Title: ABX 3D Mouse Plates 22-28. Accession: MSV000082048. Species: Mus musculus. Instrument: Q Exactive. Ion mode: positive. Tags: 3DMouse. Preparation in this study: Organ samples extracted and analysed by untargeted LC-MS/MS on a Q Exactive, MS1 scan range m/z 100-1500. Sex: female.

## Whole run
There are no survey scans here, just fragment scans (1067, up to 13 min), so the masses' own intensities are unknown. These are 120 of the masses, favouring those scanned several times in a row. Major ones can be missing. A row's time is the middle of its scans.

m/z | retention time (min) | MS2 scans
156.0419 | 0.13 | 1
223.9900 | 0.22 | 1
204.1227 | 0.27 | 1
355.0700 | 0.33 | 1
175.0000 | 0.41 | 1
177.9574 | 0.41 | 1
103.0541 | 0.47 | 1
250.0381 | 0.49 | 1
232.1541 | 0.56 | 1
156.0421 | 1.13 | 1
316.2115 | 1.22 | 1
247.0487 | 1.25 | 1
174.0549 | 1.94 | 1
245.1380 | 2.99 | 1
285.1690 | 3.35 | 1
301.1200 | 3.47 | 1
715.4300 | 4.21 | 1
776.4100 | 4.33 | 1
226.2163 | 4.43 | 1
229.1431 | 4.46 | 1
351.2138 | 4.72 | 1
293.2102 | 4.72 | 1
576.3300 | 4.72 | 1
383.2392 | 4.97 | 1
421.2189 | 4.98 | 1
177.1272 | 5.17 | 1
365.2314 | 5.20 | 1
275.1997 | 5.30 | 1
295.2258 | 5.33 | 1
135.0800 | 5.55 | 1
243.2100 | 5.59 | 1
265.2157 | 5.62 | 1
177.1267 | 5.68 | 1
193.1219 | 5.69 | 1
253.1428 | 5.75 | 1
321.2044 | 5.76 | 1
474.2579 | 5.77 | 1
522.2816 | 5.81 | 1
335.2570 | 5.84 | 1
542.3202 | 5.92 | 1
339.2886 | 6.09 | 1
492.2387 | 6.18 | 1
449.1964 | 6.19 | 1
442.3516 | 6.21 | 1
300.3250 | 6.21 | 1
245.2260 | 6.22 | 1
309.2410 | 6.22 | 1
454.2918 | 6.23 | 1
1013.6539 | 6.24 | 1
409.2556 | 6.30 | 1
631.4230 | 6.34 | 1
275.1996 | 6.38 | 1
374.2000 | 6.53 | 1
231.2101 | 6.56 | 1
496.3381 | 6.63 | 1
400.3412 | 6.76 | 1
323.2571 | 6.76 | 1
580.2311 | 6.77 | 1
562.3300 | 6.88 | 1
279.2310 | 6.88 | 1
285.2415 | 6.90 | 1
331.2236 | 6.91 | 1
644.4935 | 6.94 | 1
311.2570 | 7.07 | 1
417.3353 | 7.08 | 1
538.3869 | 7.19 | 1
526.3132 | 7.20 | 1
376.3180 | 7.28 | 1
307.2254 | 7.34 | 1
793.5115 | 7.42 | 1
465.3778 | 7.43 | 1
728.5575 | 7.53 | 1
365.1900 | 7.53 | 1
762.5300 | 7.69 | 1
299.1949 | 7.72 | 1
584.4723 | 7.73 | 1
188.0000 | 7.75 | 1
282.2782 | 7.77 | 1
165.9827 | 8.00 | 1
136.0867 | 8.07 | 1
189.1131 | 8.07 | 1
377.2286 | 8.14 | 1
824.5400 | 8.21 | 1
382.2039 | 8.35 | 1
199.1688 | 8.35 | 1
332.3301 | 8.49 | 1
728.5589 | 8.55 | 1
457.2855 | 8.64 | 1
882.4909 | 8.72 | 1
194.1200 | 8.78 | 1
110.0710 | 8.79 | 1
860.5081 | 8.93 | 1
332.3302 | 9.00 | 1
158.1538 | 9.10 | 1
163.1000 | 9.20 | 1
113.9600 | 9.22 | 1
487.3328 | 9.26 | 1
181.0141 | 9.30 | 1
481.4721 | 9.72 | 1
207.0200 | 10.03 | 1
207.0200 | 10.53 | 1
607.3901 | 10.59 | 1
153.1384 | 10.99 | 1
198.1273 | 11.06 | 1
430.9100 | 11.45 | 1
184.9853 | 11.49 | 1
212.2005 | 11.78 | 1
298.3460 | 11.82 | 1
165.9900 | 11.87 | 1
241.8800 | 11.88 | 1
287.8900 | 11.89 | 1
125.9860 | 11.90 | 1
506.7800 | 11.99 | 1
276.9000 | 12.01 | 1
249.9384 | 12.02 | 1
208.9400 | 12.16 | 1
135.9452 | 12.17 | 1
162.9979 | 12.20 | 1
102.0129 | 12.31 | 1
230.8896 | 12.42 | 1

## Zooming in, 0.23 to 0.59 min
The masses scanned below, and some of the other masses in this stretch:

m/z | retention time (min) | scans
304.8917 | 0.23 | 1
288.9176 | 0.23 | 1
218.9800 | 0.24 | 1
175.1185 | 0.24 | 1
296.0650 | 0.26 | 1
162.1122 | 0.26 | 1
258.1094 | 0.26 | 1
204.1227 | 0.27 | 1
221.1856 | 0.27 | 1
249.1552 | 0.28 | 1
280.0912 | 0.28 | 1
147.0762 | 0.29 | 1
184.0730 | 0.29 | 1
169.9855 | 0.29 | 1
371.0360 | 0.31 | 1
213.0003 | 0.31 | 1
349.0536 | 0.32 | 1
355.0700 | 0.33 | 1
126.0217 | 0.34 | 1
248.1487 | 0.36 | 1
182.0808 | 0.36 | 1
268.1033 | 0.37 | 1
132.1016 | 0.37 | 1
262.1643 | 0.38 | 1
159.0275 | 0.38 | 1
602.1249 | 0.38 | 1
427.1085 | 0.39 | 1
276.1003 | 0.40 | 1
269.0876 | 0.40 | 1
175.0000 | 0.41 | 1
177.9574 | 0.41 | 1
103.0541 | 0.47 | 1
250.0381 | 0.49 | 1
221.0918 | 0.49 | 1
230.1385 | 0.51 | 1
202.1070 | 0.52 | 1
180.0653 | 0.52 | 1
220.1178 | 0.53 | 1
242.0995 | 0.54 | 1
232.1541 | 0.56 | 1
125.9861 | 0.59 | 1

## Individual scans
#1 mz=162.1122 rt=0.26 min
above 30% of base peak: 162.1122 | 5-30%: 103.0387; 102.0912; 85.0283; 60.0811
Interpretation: Ion formula C7H16NO3+; adduct and structure open.
Peak assignments:
  162.1122 = C7H16NO3+ precursor
  103.0387 = C4H7O3+
  102.0912 = C5H12NO+
  85.0283 = C4H5O2+
  60.0811 = C3H10N+

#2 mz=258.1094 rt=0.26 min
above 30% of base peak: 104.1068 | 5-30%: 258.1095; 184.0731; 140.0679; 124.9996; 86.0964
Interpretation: Putatively Glycero-3-phosphocholine (C8H21NO6P, [M]+): C[N+](C)(C)CCOP(=O)(O)OCC(O)CO.
Peak assignments:
  258.1095 = C8H21NO6P+ precursor
  184.0731 = C5H15NO4P+
  124.9996 = C2H6O4P+
  104.1068 = C5H14NO+
  86.0964 = C5H12N+

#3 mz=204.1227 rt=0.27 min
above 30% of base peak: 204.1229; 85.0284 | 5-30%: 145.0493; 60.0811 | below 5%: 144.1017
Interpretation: Ion formula C9H18NO4+; adduct and structure open.
Peak assignments:
  204.1229 = C9H18NO4+ precursor
  145.0493 = C6H9O4+
  85.0284 = C4H5O2+
  60.0811 = C3H10N+

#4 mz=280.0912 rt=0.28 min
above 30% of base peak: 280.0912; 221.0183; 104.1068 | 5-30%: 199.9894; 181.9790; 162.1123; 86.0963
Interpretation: C8H20NO6P, seen as [M+Na]+; assigned to Glycero-3-phosphocholine, C[N+](C)(C)CCOP(=O)([O-])OCC(O)CO. Likely class: Glycerophospholipids.
Peak assignments:
  280.0912 = C8H20NNaO6P+ precursor
  221.0183 = C5H11NaO6P+
  162.1123 = C7H16NO3+
  104.1068 = C5H14NO+ choline
  86.0963 = C5H12N+
Ranked candidates for C8H20NO6P [M+Na]+:
  Glycero-3-phosphocholine, C[N+](C)(C)CCOP(=O)([O-])OCC(O)CO, p=96%
  none of these, p=4%

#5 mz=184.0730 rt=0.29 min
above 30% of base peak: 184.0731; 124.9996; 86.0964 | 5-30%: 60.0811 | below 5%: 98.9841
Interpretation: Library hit: Phosphocholine; C5H15NO4P; [M]+; C[N+](C)(C)CCOP(=O)(O)O.
Peak assignments:
  184.0731 = C5H15NO4P+ precursor
  124.9996 = C2H6O4P+
  98.9841 = H4O4P+
  86.0964 = C5H12N+
  60.0811 = C3H10N+ protonated trimethylamine

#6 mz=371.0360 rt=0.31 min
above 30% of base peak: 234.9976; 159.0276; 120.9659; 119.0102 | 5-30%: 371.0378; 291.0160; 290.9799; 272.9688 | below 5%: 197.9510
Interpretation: Likely Inosine-5'-monophosphate, O=c1nc[nH]c2c1ncn2C1OC(COP(=O)(O)O)C(O)C1O (C10H13N4O8P, [M+Na]+).
Peak assignments:
  371.0378 = C10H13N4NaO8P+ precursor
  119.0102 = C5H4NaO2+
Ranked candidates for C10H13N4O8P [M+Na]+:
  Inosine-5'-monophosphate, O=c1nc[nH]c2c1ncn2C1OC(COP(=O)(O)O)C(O)C1O, p=73%
  none of these, p=27%

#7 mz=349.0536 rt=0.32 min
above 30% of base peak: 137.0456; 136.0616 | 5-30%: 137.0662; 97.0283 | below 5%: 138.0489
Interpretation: Appears at about the same time as scan 6, and together they fit one molecule, C10H13N4O8P, as [M+Na]+ there and [M+H]+ here. Tentatively Inosine-5'-monophosphate, O=c1nc[nH]c2c1ncn2C1OC(COP(=O)(O)O)C(O)C1O (C10H13N4O8P, [M+H]+). Likely class: Purine nucleotides.
Peak assignments:
  137.0456 = C5H5N4O+
  97.0283 = C5H5O2+
Ranked candidates for C10H13N4O8P [M+H]+:
  Inosine-5'-monophosphate, O=c1nc[nH]c2c1ncn2C1OC(COP(=O)(O)O)C(O)C1O, p=68%
  none of these, p=32%

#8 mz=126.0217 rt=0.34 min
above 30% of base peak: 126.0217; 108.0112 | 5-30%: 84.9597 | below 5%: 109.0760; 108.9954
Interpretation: C2H7NO3S, seen as [M+H]+; assigned to Taurine, NCCS(=O)(=O)O. Likely class: Organic sulfonic acids and derivatives.
Peak assignments:
  126.0217 = C2H8NO3S+ precursor
  108.9954 = C2H5O3S+
  108.0112 = C2H6NO2S+
Ranked candidates for C2H7NO3S [M+H]+:
  Taurine, NCCS(=O)(=O)O, p=96%
  none of these, p=4%

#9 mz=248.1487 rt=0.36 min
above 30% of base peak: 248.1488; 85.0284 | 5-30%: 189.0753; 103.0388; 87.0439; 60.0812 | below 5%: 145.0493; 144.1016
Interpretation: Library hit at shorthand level: CAR 4:0;O | C11H21NO5 | [M+H]+.
Peak assignments:
  248.1488 = C11H22NO5+ precursor
  189.0753 = C8H13O5+
  144.1016 = C7H14NO2+
  103.0388 = C4H7O3+
  85.0284 = C4H5O2+
  60.0812 = C3H10N+

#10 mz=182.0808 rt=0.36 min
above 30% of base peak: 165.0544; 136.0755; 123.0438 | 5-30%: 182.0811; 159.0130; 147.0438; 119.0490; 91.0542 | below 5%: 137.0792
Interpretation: [M+H]+ of Tyrosine (C9H11NO3); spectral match. c1cc(O)ccc1CC(N)C(=O)O. Belongs to Organic acids and derivatives / Carboxylic acids and derivatives.
Peak assignments:
  182.0811 = C9H12NO3+ precursor
  165.0544 = C9H9O3+
  147.0438 = C9H7O2+
  136.0755 = C8H10NO+
  123.0438 = C7H7O2+
  119.0490 = C8H7O+
  91.0542 = C7H7+

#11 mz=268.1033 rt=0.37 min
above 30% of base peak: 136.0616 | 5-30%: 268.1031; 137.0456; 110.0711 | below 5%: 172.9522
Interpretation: C10H13N5O4, seen as [M+H]+; assigned to Adenosine, Nc1ncnc2c1ncn2C1OC(CO)C(O)C1O.
Peak assignments:
  268.1031 = C10H14N5O4+ precursor
  137.0456 = C5H5N4O+
  136.0616 = C5H6N5+ protonated adenine
  110.0711 = C5H8N3+
Ranked candidates for C10H13N5O4 [M+H]+:
  Adenosine, Nc1ncnc2c1ncn2C1OC(CO)C(O)C1O, p=92%
  none of these, p=8%

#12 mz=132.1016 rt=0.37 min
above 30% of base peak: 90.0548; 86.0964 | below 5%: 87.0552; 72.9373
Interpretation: C6H14NO2+; most likely C6H13NO2 as [M+H]+. No structure assigned. Likely class: Carboxylic acids and derivatives.
Peak assignments:
  90.0548 = C3H8NO2+
  86.0964 = C5H12N+
Ranked candidates for C6H13NO2 [M+H]+:
  2-(propan-2-ylamino)propanoic acid, CC(C)NC(C)C(=O)O, p=5%
  Leucine, CC(C)CC(N)C(=O)O, p=5%
  none of these, p=90%

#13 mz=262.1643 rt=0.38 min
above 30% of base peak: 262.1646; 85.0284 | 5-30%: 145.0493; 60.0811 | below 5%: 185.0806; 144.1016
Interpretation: CAR 5:0;O, C12H23NO5, [M+H]+; acylcarnitine by its class-specific fragments.
Peak assignments:
  262.1646 = C12H24NO5+ precursor
  185.0806 = C9H13O4+
  145.0493 = C6H9O4+
  85.0284 = C4H5O2+
  60.0811 = C3H10N+

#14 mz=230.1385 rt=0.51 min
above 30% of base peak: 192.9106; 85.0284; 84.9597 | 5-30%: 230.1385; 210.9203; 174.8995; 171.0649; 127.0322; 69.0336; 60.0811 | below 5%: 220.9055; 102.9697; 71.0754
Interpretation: Level 3: CAR 4:1 | C11H19NO4 | [M+H]+.
Peak assignments:
  230.1385 = C11H20NO4+ precursor
  171.0649 = C8H11O4+
  85.0284 = C4H5O2+
  69.0336 = C4H5O+
  60.0811 = C3H10N+

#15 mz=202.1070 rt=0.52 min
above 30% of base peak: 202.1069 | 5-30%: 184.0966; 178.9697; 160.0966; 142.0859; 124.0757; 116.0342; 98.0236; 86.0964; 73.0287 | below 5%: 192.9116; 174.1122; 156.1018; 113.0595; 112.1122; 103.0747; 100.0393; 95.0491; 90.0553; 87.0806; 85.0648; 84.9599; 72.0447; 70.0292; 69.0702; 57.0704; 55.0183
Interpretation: Ion formula C9H16NO4+; adduct and structure open.
Peak assignments:
  202.1069 = C9H16NO4+ precursor
  184.0966 = C9H14NO3+
  174.1122 = C8H16NO3+
  160.0966 = C7H14NO3+
  156.1018 = C8H14NO2+
  142.0859 = C7H12NO2+
  124.0757 = C7H10NO+
  116.0342 = C4H6NO3+
  113.0595 = C6H9O2+
  112.1122 = C7H14N+
  103.0747 = C5H11O2+
  100.0393 = C4H6NO2+
  98.0236 = C4H4NO2+
  95.0491 = C6H7O+
  90.0553 = C3H8NO2+
  87.0806 = C5H11O+
  86.0964 = C5H12N+
  85.0648 = C5H9O+
  73.0287 = C3H5O2+
  72.0447 = C3H6NO+
  70.0292 = C3H4NO+
  69.0702 = C5H9+
  57.0704 = C4H9+
  55.0183 = C3H3O+

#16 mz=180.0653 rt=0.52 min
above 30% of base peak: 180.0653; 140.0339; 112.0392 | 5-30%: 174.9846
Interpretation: C9H10NO3+; most likely C9H9NO3 as [M+H]+. No structure assigned.
Peak assignments:
  180.0653 = C9H10NO3+ precursor
  140.0339 = C6H6NO3+
  112.0392 = C5H6NO2+

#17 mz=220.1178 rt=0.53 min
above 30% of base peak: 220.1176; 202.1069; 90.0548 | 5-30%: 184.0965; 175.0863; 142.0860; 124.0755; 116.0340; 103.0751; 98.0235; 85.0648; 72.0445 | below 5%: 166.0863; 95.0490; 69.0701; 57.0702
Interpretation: [M+H]+ of pantothenic acid (C9H17NO5); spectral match. CC(C)(CO)C(O)C(=O)NCCC(=O)O No standard was run, so an isomer is possible. Belongs to Organic oxygen compounds / Organooxygen compounds.
Peak assignments:
  220.1176 = C9H18NO5+ precursor
  202.1069 = C9H16NO4+
  184.0965 = C9H14NO3+
  166.0863 = C9H12NO2+
  142.0860 = C7H12NO2+
  124.0755 = C7H10NO+
  116.0340 = C4H6NO3+
  103.0751 = C5H11O2+
  98.0235 = C4H4NO2+
  95.0490 = C6H7O+
  90.0548 = C3H8NO2+
  85.0648 = C5H9O+
  72.0445 = C3H6NO+
  69.0701 = C5H9+
  57.0702 = C4H9+

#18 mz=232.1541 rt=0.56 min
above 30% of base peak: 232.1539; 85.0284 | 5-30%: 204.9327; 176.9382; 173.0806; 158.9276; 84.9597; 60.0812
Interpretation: [M+H]+ of CAR 4:0, C11H21NO4 (rule-based lipid annotation).
Peak assignments:
  232.1539 = C11H22NO4+ precursor
  173.0806 = C8H13O4+
  85.0284 = C4H5O2+
  60.0812 = C3H10N+

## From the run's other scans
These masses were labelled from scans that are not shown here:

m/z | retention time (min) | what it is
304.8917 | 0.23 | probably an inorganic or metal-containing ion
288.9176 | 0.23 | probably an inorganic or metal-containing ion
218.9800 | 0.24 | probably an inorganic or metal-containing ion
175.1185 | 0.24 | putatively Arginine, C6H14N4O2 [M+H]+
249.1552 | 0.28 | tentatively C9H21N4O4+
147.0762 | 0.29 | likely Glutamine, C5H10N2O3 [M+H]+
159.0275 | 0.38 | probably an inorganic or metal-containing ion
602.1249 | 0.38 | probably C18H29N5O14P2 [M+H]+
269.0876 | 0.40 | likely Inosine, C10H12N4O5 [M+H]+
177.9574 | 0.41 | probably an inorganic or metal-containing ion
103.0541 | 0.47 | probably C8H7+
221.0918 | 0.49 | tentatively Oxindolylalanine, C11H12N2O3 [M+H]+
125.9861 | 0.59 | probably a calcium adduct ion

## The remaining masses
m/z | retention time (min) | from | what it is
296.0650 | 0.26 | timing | probably [M+K]+ of the molecule that gives 280.0912 (Glycero-3-phosphocholine)
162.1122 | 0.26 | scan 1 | C7H16NO3+
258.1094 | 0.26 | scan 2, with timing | putatively Glycero-3-phosphocholine, C8H21NO6P [M]+, though it may just be [M+H]+ of the molecule that gives 280.0912 (Glycero-3-phosphocholine)
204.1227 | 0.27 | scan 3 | C9H18NO4+
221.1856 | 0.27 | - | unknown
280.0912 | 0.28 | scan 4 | Glycero-3-phosphocholine, C8H20NO6P [M+Na]+
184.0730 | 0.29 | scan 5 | putatively Phosphocholine, C5H15NO4P [M]+
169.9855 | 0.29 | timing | probably [M+2Na-H]+ of the molecule that gives 126.0217 (Taurine)
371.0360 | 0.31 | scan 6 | likely Inosine-5'-monophosphate, C10H13N4O8P [M+Na]+
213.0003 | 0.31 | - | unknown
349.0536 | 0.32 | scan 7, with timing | probably [M+H]+ of the molecule that gives 371.0360 (likely Inosine-5'-monophosphate)
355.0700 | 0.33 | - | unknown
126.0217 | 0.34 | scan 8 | Taurine, C2H7NO3S [M+H]+
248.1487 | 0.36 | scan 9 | putatively CAR 4:0;O, C11H21NO5 [M+H]+
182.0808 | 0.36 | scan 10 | putatively Tyrosine, C9H11NO3 [M+H]+
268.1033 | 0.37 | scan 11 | Adenosine, C10H13N5O4 [M+H]+
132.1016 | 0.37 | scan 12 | probably C6H13NO2 [M+H]+
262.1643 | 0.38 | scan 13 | CAR 5:0;O, C12H23NO5 [M+H]+
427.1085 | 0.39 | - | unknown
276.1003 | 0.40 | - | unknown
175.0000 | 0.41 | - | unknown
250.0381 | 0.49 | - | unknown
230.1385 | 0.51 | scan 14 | CAR 4:1, C11H19NO4 [M+H]+
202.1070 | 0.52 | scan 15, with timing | probably [M+H-H2O]+ of the molecule that gives 220.1178 (putatively pantothenic acid)
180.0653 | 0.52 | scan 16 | probably C9H9NO3 [M+H]+
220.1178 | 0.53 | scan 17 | putatively pantothenic acid, C9H17NO5 [M+H]+
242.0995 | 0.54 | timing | probably [M+Na]+ of the molecule that gives 220.1178 (putatively pantothenic acid)
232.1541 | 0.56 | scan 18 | CAR 4:0, C11H21NO4 [M+H]+

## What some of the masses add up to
- At 0.28 min, 2 masses probably come from one molecule, Glycero-3-phosphocholine (C8H20NO6P): 280.0912 [M+Na]+ and 296.0650 [M+K]+.
- At 0.31 min, 2 masses probably come from one molecule, likely Inosine-5'-monophosphate (C10H13N4O8P): 371.0360 [M+Na]+ and 349.0536 [M+H]+.
- At 0.34 min, 2 masses probably come from one molecule, Taurine (C2H7NO3S): 126.0217 [M+H]+ and 169.9855 [M+2Na-H]+.
- At 0.53 min, 3 masses probably come from one molecule, putatively pantothenic acid (C9H17NO5): 220.1178 [M+H]+, 242.0995 [M+Na]+ and 202.1070 [M+H-H2O]+.